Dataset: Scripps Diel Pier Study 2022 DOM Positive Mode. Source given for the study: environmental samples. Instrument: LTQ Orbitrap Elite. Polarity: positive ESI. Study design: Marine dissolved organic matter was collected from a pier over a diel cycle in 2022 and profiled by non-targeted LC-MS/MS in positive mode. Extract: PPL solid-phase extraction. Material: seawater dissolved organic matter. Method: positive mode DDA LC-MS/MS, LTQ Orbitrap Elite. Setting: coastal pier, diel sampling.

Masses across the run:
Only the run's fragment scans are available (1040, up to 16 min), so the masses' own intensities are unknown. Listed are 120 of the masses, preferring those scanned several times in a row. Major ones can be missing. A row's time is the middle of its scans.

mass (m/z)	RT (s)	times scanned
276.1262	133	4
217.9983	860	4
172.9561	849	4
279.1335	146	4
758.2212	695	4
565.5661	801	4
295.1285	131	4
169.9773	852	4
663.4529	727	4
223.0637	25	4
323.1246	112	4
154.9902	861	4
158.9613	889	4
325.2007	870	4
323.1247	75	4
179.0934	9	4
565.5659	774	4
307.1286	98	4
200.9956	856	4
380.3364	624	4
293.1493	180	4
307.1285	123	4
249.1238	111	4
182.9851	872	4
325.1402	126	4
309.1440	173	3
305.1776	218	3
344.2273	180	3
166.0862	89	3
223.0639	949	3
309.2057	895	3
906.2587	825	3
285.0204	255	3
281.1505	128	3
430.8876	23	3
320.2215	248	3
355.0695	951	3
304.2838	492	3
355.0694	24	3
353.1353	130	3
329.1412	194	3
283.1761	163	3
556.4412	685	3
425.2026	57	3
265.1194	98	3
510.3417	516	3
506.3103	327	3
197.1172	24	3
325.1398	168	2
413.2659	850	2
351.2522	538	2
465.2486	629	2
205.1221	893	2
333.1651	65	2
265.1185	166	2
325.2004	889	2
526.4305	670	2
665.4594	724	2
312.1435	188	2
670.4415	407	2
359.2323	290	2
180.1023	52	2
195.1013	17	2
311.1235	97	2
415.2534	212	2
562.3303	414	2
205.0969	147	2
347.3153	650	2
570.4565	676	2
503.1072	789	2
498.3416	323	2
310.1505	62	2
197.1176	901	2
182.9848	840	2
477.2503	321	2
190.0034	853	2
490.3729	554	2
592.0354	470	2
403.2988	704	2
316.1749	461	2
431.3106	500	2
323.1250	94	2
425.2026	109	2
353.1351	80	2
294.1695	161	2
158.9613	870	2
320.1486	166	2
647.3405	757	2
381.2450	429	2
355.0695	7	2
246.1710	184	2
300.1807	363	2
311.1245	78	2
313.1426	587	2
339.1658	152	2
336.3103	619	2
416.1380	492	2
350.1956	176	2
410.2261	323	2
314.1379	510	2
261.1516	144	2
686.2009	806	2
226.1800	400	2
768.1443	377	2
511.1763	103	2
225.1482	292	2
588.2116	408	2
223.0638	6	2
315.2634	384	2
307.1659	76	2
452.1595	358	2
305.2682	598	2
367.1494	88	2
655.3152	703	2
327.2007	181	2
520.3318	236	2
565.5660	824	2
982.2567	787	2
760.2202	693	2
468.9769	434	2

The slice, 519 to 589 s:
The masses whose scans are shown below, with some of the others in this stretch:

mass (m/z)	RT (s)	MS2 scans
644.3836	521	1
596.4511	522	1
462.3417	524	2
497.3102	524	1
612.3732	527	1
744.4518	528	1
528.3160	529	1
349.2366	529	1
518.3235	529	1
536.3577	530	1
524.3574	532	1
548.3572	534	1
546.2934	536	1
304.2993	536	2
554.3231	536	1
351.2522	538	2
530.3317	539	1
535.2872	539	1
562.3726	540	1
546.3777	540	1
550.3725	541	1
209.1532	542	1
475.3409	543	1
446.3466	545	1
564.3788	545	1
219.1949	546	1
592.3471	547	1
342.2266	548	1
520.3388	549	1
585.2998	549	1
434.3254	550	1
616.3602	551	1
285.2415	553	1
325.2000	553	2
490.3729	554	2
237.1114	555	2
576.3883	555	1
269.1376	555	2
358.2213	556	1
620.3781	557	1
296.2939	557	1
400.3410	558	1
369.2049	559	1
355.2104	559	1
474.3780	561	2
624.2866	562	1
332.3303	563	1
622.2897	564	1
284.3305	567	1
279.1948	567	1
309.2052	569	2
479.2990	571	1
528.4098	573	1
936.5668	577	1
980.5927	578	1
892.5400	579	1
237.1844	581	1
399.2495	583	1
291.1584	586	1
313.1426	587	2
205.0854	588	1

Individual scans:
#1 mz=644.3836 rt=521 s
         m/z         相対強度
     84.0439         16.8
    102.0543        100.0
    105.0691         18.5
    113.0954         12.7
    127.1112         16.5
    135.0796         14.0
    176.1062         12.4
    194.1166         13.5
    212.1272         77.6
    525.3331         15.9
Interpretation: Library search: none. Ranked ion formulas (unconfirmed): C29H58NO14+ 0.67. If C29H58NO14+: assigned product ions: 212.1272 C11H18NO3+, 194.1166 C11H16NO2+, 176.1062 C11H14NO+, 135.0796 C9H11O+, 127.1112 C8H15O+, 113.0954 C7H13O+, 105.0691 C8H9+.

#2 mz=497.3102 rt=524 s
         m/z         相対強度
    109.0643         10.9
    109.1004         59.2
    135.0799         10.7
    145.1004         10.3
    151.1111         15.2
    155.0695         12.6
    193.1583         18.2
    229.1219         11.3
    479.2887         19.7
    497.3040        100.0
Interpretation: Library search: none. No confident formula. Fragments with one fitting formula: 155.0695 C8H11O3+, 151.1111 C10H15O+, 145.1004 C11H13+, 135.0799 C9H11O+, 109.1004 C8H13+, 109.0643 C7H9O+.

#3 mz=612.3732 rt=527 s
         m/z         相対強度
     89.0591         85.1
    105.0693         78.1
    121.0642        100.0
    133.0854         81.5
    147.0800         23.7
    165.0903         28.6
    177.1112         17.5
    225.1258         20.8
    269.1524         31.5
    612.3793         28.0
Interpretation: Ion C32H54NO10+, likely [M+NH4]+ of C32H50O10; structure open. (p = 0.89).
Ranked candidates for C32H50O10 [M+NH4]+: CC(c1ccccc1)c1ccc(OCCOCCOCCOCCOCCOCCOCCOCCOCCO)cc1 (in silico), p=9% | OCCOCCOCCOCCOCCOCCOCCOCCOCCOc1ccccc1CCc1ccccc1 (in silico), p=3% | something else, p=88%
Peak assignments: 89.0591 C4H9O2+ | 105.0693 C8H9+ | 121.0642 C8H9O+ | 133.0854 C6H13O3+ | 147.0800 C10H11O+ | 165.0903 C10H13O2+ | 177.1112 C8H17O4+ | 225.1258 C16H17O+ | 269.1524 C18H21O2+

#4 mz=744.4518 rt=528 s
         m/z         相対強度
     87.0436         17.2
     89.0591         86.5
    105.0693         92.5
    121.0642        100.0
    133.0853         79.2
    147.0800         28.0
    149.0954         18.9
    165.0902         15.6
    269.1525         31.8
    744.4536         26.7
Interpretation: Ion C38H66NO13+, likely [M+NH4]+ of C38H62O13; structure open. (p = 0.83).
Ranked candidates for C38H62O13 [M+NH4]+: OCCOCCOCCOCCOCCOCCOCCOCCOCCOCCOCCOCCOc1ccc(CCc2ccccc2)cc1 (in silico), p=9% | CC(c1ccccc1)c1ccc(OCCOCCOCCOCCOCCOCCOCCOCCOCCOCCOCCOCCO)cc1 (in silico), p=4% | OCCOCCOCCOCCOCCOCCOCCOCCOCCOCCOCCOCCOc1ccccc1CCc1ccccc1 (in silico), p=3% | something else, p=84%
Peak assignments: 87.0436 C4H7O2+ | 89.0591 C4H9O2+ | 105.0693 C8H9+ | 121.0642 C8H9O+ | 133.0853 C6H13O3+ | 147.0800 C10H11O+ | 149.0954 C10H13O+ | 165.0902 C10H13O2+ | 269.1525 C18H21O2+ | 744.4536 C38H66NO13+ precursor

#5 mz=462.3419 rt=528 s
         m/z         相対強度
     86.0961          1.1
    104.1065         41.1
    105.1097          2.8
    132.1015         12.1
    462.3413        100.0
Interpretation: [M+H]+ of C24H47NO7; a weak lead is LDGCC 14:0, CCCCCCCCCCCCCC(=O)OCC(O)COC(OCC[N+](C)(C)C)C(=O)[O-] or something close to it. (p = 0.63).
Peak assignments: 104.1065 C5H14NO+ | 132.1015 C6H14NO2+ | 462.3413 C24H48NO7+ precursor

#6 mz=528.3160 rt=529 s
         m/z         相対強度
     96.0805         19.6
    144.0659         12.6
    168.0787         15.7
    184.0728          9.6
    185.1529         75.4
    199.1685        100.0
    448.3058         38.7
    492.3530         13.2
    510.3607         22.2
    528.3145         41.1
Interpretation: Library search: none. No confident formula. Fragments with one fitting formula: 96.0805 C6H10N+.

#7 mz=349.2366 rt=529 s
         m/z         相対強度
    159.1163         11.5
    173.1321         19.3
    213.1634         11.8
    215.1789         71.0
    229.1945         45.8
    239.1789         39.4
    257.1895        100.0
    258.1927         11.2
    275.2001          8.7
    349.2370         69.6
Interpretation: Ion formula C21H33O4+; adduct and structure open. (p = 1.00).
Peak assignments: 159.1163 C12H15+ | 173.1321 C13H17+ | 213.1634 C16H21+ | 215.1789 C16H23+ | 229.1945 C17H25+ | 239.1789 C18H23+ | 257.1895 C18H25O+ | 275.2001 C18H27O2+ | 349.2370 C21H33O4+ precursor

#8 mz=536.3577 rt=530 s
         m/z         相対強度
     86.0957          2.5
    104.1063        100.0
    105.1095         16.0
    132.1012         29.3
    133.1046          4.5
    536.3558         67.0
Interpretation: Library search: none. Ranked ion formulas (unconfirmed): C30H50NO7+ 0.68. The first would be C30H49NO7 as [M+H]+. If C30H50NO7+: fragment formulas: 132.1012 C6H14NO2+, 104.1063 C5H14NO+.

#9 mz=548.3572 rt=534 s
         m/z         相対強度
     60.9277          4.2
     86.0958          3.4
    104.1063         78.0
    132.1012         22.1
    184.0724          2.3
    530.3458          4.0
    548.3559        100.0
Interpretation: Level 4: C31H50NO7+.
Peak assignments: 86.0958 C5H12N+ | 104.1063 C5H14NO+ | 132.1012 C6H14NO2+ | 530.3458 C31H48NO6+ | 548.3559 C31H50NO7+ precursor

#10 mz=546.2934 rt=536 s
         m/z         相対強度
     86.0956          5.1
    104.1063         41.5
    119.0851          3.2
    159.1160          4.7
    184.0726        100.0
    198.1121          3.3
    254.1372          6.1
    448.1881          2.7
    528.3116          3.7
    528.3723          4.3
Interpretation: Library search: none. Ranked ion formulas (unconfirmed): C23H48NO11S+ 0.38. Fragments with one fitting formula: 104.1063 C5H14NO+, 86.0956 C5H12N+. Possible markers: 104.1063 (choline).

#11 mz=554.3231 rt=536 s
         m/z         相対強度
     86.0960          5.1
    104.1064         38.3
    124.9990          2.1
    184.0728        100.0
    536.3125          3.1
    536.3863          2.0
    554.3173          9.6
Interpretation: LPC 21:6, C29H48NO7P, [M+H]+; lysophosphatidylcholine by its class-specific fragments.
Peak assignments: 86.0960 C5H12N+ | 104.1064 C5H14NO+ | 184.0728 C5H15NO4P+ | 554.3173 C29H49NO7P+ precursor

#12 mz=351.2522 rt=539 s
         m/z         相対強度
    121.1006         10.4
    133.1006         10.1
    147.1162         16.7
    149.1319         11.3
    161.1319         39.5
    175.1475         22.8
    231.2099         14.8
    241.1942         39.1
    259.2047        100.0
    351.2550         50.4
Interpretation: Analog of MG 18:2; mass difference -4.0313, -H4. That gives C21H34O4 ([M+H]+). The link is tentative.
Peak assignments: 121.1006 C9H13+ | 133.1006 C10H13+ | 147.1162 C11H15+ | 149.1319 C11H17+ | 161.1319 C12H17+ | 175.1475 C13H19+ | 241.1942 C18H25+ | 259.2047 C18H27O+ | 351.2550 C21H35O4+ precursor

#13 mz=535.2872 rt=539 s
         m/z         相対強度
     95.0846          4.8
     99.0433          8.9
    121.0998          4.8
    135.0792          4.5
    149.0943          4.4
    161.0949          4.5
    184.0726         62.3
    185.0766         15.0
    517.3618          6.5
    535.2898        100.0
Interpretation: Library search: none. No confident formula. Fragments with one fitting formula: 161.0949 C11H13O+, 99.0433 C5H7O2+, 95.0846 C7H11+.

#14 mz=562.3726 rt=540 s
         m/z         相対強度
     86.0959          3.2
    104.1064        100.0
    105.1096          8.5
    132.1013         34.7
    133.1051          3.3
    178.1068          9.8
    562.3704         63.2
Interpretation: [M+H]+ of C32H51NO7; a weak lead is LDGCC 22:6, CCC=CCC=CCC=CCC=CCC=CCC=CCCC(=O)OCC(O)COC(OCC[N+](C)(C)C)C(=O)[O-] or something close to it. (p = 0.65).
Peak assignments: 104.1064 C5H14NO+ | 132.1013 C6H14NO2+ | 178.1068 C7H16NO4+ | 562.3704 C32H52NO7+ precursor

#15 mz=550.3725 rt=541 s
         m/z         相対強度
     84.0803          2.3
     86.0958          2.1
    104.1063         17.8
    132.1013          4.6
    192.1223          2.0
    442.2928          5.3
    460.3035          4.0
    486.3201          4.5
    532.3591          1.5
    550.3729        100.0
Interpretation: Ion formula probably C31H52NO7+. (p = 0.59).
Peak assignments: 84.0803 C5H10N+ | 86.0958 C5H12N+ | 104.1063 C5H14NO+ | 132.1013 C6H14NO2+ | 192.1223 C8H18NO4+ | 460.3035 C27H42NO5+ | 486.3201 C29H44NO5+ | 532.3591 C31H50NO6+ | 550.3729 C31H52NO7+ precursor

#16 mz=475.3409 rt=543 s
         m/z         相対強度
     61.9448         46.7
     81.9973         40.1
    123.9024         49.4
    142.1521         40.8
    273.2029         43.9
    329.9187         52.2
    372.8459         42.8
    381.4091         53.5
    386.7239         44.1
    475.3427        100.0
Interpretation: Ion formula probably C29H47O5+. Another ion of the same compound would help confirm this.

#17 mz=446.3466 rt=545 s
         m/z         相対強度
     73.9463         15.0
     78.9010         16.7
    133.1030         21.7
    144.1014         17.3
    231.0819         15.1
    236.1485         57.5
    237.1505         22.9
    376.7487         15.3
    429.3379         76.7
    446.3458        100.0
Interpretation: lyso-DGTS or lyso-DGTA betaine lipid; LDGTS 14:0; C24H47NO6; [M+H]+. The spectrum gives chain length, not branching or attachment site.
Peak assignments: 144.1014 C7H14NO2+ | 236.1485 C10H22NO5+ | 446.3458 C24H48NO6+ precursor

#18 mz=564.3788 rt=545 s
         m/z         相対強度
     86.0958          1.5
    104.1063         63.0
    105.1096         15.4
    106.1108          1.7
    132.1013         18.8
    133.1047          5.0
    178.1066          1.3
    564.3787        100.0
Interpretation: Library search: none. Ranked ion formulas (unconfirmed): C34H50N3O4+ 0.35. Fragments with one fitting formula: 132.1013 C6H14NO2+, 104.1063 C5H14NO+. Possible markers: 104.1063 (choline).

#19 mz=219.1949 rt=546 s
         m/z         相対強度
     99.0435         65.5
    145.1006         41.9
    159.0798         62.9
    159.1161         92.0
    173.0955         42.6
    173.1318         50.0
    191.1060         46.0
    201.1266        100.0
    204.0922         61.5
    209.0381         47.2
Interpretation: Ion formula C12H27O3+; adduct and structure open. This scan alone may not settle the call.

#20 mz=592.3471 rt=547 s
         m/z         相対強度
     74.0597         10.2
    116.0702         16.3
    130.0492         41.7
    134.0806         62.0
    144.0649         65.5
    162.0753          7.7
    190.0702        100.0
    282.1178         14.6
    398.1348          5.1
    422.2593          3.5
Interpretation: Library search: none. Ranked ion formulas (unconfirmed): C32H50NO9+ 0.74. If C32H50NO9+: peaks explained: 282.1178 C10H20NO8+, 190.0702 C7H12NO5+, 162.0753 C6H12NO4+.

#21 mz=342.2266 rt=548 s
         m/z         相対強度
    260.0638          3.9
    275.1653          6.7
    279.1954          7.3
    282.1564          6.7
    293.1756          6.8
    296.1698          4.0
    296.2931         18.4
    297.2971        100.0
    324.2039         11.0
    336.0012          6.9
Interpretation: Ion formula probably C18H32NO5+. Another ion of the same compound would help confirm this.

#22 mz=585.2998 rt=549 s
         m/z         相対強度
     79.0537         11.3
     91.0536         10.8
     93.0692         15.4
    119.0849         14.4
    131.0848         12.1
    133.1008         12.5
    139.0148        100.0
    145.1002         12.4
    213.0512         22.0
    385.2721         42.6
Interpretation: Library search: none. No confident formula. Fragments with one fitting formula: 145.1002 C11H13+, 133.1008 C10H13+, 131.0848 C10H11+, 119.0849 C9H11+, 93.0692 C7H9+, 91.0536 C7H7+, 79.0537 C6H7+.

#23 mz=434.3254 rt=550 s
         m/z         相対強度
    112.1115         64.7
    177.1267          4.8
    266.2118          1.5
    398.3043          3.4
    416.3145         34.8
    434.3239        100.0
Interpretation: Ion formula C26H44NO4+; adduct and structure open. (p = 1.00). Class: Steroids and steroid derivatives.
Peak assignments: 112.1115 C7H14N+ | 177.1267 C12H17O+ | 398.3043 C26H40NO2+ | 416.3145 C26H42NO3+ | 434.3239 C26H44NO4+ precursor

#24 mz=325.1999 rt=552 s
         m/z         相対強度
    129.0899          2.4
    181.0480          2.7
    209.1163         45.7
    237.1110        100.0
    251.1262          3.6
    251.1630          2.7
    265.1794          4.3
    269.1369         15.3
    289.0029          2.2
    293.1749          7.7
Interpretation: Ion C18H29O5+, likely [M+H]+ of C18H28O5; structure open. (p = 0.81).
Peak assignments: 209.1163 C12H17O3+ | 237.1110 C13H17O4+ | 265.1794 C16H25O3+ | 269.1369 C14H21O5+

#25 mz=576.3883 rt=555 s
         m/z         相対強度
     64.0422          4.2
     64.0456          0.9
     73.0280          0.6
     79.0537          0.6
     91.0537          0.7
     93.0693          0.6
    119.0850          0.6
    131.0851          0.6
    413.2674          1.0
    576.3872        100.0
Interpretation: Ion formula probably C33H54NO7+. This scan alone may not settle the call.

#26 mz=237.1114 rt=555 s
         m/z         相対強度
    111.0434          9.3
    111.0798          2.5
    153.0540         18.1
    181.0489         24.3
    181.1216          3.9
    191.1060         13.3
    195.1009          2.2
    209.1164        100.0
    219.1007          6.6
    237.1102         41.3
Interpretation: Ion formula C13H17O4+; adduct and structure open. (p = 0.99).
Peak assignments: 111.0434 C6H7O2+ | 153.0540 C8H9O3+ | 181.0489 C9H9O4+ | 191.1060 C12H15O2+ | 209.1164 C12H17O3+ | 219.1007 C13H15O3+ | 237.1102 C13H17O4+ precursor

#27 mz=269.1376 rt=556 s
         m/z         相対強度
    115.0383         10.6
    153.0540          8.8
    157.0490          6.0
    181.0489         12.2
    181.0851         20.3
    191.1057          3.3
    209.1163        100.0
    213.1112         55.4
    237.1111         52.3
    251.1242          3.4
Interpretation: Ion formula C14H21O5+; adduct and structure open. (p = 1.00).
Peak assignments: 115.0383 C5H7O3+ | 153.0540 C8H9O3+ | 157.0490 C7H9O4+ | 181.0489 C9H9O4+ | 181.0851 C10H13O3+ | 209.1163 C12H17O3+ | 213.1112 C11H17O4+ | 237.1111 C13H17O4+

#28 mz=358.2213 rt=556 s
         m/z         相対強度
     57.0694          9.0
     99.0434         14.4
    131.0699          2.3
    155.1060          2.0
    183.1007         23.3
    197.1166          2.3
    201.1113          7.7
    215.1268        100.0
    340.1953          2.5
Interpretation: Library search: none. Ranked ion formulas (unconfirmed): C18H32NO6+ 0.89. If C18H32NO6+: peaks explained: 215.1268 C11H19O4+, 201.1113 C10H17O4+, 183.1007 C10H15O3+, 99.0434 C5H7O2+, 57.0694 C4H9+.

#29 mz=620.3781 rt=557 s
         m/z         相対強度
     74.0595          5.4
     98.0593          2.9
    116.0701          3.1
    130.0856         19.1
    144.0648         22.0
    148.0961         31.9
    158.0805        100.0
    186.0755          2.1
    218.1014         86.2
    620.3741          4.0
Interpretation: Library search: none. Ranked ion formulas (unconfirmed): C34H54NO9+ 0.84. If C34H54NO9+: assigned ions: 218.1014 C9H16NO5+, 158.0805 C7H12NO3+.

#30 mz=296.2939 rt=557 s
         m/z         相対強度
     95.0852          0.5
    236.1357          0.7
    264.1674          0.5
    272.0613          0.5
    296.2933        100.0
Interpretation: Ion formula C19H38NO+; adduct and structure open. May be an in-source fragment.

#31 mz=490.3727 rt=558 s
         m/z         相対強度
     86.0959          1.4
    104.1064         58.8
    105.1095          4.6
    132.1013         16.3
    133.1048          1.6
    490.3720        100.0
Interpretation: [M+H]+ of C26H51NO7; probably LDGCC 16:0, CCCCCCCCCCCCCCCC(=O)OCC(O)COC(OCC[N+](C)(C)C)C(=O)[O-] or a near isomer. (p = 0.84).
Peak assignments: 104.1064 C5H14NO+ | 132.1013 C6H14NO2+ | 490.3720 C26H52NO7+ precursor

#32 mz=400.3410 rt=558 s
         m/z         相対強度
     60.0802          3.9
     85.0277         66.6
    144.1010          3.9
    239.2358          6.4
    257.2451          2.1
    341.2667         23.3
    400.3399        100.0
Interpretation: Ion formula C23H46NO4+; adduct and structure open. (p = 1.00). Class: Fatty Acyls.
Peak assignments: 60.0802 C3H10N+ | 85.0277 C4H5O2+ | 144.1010 C7H14NO2+ | 239.2358 C16H31O+ | 341.2667 C20H37O4+ | 400.3399 C23H46NO4+ precursor

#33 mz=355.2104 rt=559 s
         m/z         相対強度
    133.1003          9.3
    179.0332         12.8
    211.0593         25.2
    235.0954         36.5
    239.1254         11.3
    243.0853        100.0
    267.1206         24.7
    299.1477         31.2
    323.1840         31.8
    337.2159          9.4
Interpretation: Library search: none. Ranked ion formulas (unconfirmed): C19H31O6+ 0.53. If C19H31O6+: assigned ions: 323.1840 C18H27O5+, 299.1477 C15H23O6+, 267.1206 C14H19O5+, 243.0853 C11H15O6+, 211.0593 C10H11O5+, 179.0332 C9H7O4+, 133.1003 C10H13+. Neutral losses: CH4O to 323.1840, C4H8 to 299.1477.

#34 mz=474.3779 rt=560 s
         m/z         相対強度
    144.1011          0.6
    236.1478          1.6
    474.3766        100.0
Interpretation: Ion formula C26H52NO6+; adduct and structure open. (p = 0.98). Class: Carboxylic acids and derivatives.
Peak assignments: 144.1011 C7H14NO2+ | 236.1478 C10H22NO5+ | 474.3766 C26H52NO6+ precursor

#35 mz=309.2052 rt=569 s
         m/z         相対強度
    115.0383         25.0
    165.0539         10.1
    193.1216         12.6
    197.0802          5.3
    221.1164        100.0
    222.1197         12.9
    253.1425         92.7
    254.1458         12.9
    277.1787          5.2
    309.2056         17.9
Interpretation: Ion C18H29O4+, likely [M+H]+ of C18H28O4; structure open. (p = 0.94).
Peak assignments: 115.0383 C5H7O3+ | 165.0539 C9H9O3+ | 193.1216 C12H17O2+ | 197.0802 C10H13O4+ | 221.1164 C13H17O3+ | 253.1425 C14H21O4+ | 277.1787 C17H25O3+ | 309.2056 C18H29O4+ precursor

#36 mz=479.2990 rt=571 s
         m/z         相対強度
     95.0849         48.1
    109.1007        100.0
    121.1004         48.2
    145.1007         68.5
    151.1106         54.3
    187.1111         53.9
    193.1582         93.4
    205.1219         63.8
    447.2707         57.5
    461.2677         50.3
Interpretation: Ion formula probably C27H43O7+. (p = 0.61).
Peak assignments: 95.0849 C7H11+ | 109.1007 C8H13+ | 121.1004 C9H13+ | 145.1007 C11H13+ | 151.1106 C10H15O+ | 187.1111 C13H15O+ | 193.1582 C13H21O+ | 205.1219 C13H17O2+ | 447.2707 C26H39O6+

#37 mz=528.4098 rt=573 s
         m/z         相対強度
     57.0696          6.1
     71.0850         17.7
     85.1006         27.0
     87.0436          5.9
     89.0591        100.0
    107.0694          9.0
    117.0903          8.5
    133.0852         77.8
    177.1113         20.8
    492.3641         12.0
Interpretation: [M+NH4]+ of C26H54O9; a weak lead is CCCCCCCCCCOCCOCCOCCOCCOCCOCCOCCOCCO or something close to it. (p = 0.70). Class: Organooxygen compounds.
Peak assignments: 57.0696 C4H9+ | 71.0850 C5H11+ | 85.1006 C6H13+ | 87.0436 C4H7O2+ | 89.0591 C4H9O2+ | 107.0694 C4H11O3+ | 117.0903 C6H13O2+ | 133.0852 C6H13O3+ | 177.1113 C8H17O4+

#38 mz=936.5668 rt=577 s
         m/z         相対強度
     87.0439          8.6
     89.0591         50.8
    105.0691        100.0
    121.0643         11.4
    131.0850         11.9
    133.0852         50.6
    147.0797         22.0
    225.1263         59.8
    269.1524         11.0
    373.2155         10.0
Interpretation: Ion formula probably C50H82NO15+. (p = 0.53).
Peak assignments: 87.0439 C4H7O2+ | 89.0591 C4H9O2+ | 105.0691 C8H9+ | 121.0643 C8H9O+ | 131.0850 C10H11+ | 133.0852 C6H13O3+ | 147.0797 C10H11O+ | 225.1263 C16H17O+ | 269.1524 C18H21O2+ | 373.2155 C26H29O2+

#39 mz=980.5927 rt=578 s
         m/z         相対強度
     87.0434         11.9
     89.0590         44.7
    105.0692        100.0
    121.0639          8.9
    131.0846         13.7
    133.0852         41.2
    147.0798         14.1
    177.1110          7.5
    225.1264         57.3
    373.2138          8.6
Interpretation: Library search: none. No confident formula. Fragments with one fitting formula: 133.0852 C6H13O3+, 131.0846 C10H11+, 121.0639 C8H9O+, 105.0692 C8H9+, 89.0590 C4H9O2+, 87.0434 C4H7O2+. Possible markers: 133.0852 (polyethylene glycol unit), 89.0590 (polyethylene glycol unit).

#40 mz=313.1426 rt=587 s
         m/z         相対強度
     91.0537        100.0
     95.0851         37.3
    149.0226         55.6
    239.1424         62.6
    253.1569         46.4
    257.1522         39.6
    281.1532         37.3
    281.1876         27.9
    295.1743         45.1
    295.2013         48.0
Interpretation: Ion formula C19H21O4+; adduct and structure open. (p = 0.99).
Peak assignments: 91.0537 C7H7+ | 95.0851 C7H11+ | 149.0226 C8H5O3+ | 239.1424 C17H19O+ | 257.1522 C17H21O2+

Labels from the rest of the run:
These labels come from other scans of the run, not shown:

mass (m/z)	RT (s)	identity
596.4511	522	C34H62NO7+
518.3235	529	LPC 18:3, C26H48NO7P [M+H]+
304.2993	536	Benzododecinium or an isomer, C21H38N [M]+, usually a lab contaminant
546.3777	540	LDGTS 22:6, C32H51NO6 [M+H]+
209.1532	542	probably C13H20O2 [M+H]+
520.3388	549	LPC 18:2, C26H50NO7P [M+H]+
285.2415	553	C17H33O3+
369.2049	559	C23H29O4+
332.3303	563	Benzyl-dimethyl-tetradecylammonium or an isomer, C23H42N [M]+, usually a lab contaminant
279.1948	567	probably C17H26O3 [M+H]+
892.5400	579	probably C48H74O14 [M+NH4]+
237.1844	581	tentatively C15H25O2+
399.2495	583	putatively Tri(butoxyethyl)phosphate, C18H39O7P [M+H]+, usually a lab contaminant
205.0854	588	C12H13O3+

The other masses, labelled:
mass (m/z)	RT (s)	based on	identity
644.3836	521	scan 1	unknown
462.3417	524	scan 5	tentatively LDGCC 14:0 or an isomer, C24H47NO7 [M+H]+
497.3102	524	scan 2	unknown
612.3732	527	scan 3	probably C32H50O10 [M+NH4]+
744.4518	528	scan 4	probably C38H62O13 [M+NH4]+
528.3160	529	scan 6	unknown
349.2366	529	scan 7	C21H33O4+
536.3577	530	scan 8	unknown
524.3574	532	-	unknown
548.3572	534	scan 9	C31H50NO7+
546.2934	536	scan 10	unknown
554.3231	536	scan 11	LPC 21:6, C29H48NO7P [M+H]+
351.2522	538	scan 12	probably C21H34O4 [M+H]+
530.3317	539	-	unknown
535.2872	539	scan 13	unknown
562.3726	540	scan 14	tentatively LDGCC 22:6 or an isomer, C32H51NO7 [M+H]+
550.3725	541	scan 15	tentatively C31H52NO7+
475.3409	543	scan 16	tentatively C29H47O5+
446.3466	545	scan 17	LDGTS 14:0, C24H47NO6 [M+H]+
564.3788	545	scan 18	unknown
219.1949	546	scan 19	probably C12H27O3+
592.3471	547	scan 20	unknown
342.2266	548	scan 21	tentatively C18H32NO5+
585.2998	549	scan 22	unknown
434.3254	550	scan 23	C26H44NO4+
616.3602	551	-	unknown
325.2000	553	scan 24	probably C18H28O5 [M+H]+
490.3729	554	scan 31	likely LDGCC 16:0 or an isomer, C26H51NO7 [M+H]+
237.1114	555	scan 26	C13H17O4+
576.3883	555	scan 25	tentatively C33H54NO7+
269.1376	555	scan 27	C14H21O5+
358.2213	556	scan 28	unknown
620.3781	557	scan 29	unknown
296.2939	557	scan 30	probably C19H38NO+
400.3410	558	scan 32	C23H46NO4+
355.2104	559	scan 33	unknown
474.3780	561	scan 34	C26H52NO6+
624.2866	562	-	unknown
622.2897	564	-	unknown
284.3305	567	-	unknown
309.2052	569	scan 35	probably C18H28O4 [M+H]+
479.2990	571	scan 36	tentatively C27H43O7+
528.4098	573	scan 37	tentatively CCCCCCCCCCOCCOCCOCCOCCOCCOCCOCCOCCO or an isomer, C26H54O9 [M+NH4]+, usually a lab contaminant
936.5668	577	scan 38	tentatively C50H82NO15+
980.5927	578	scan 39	unknown
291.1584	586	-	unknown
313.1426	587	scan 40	C19H21O4+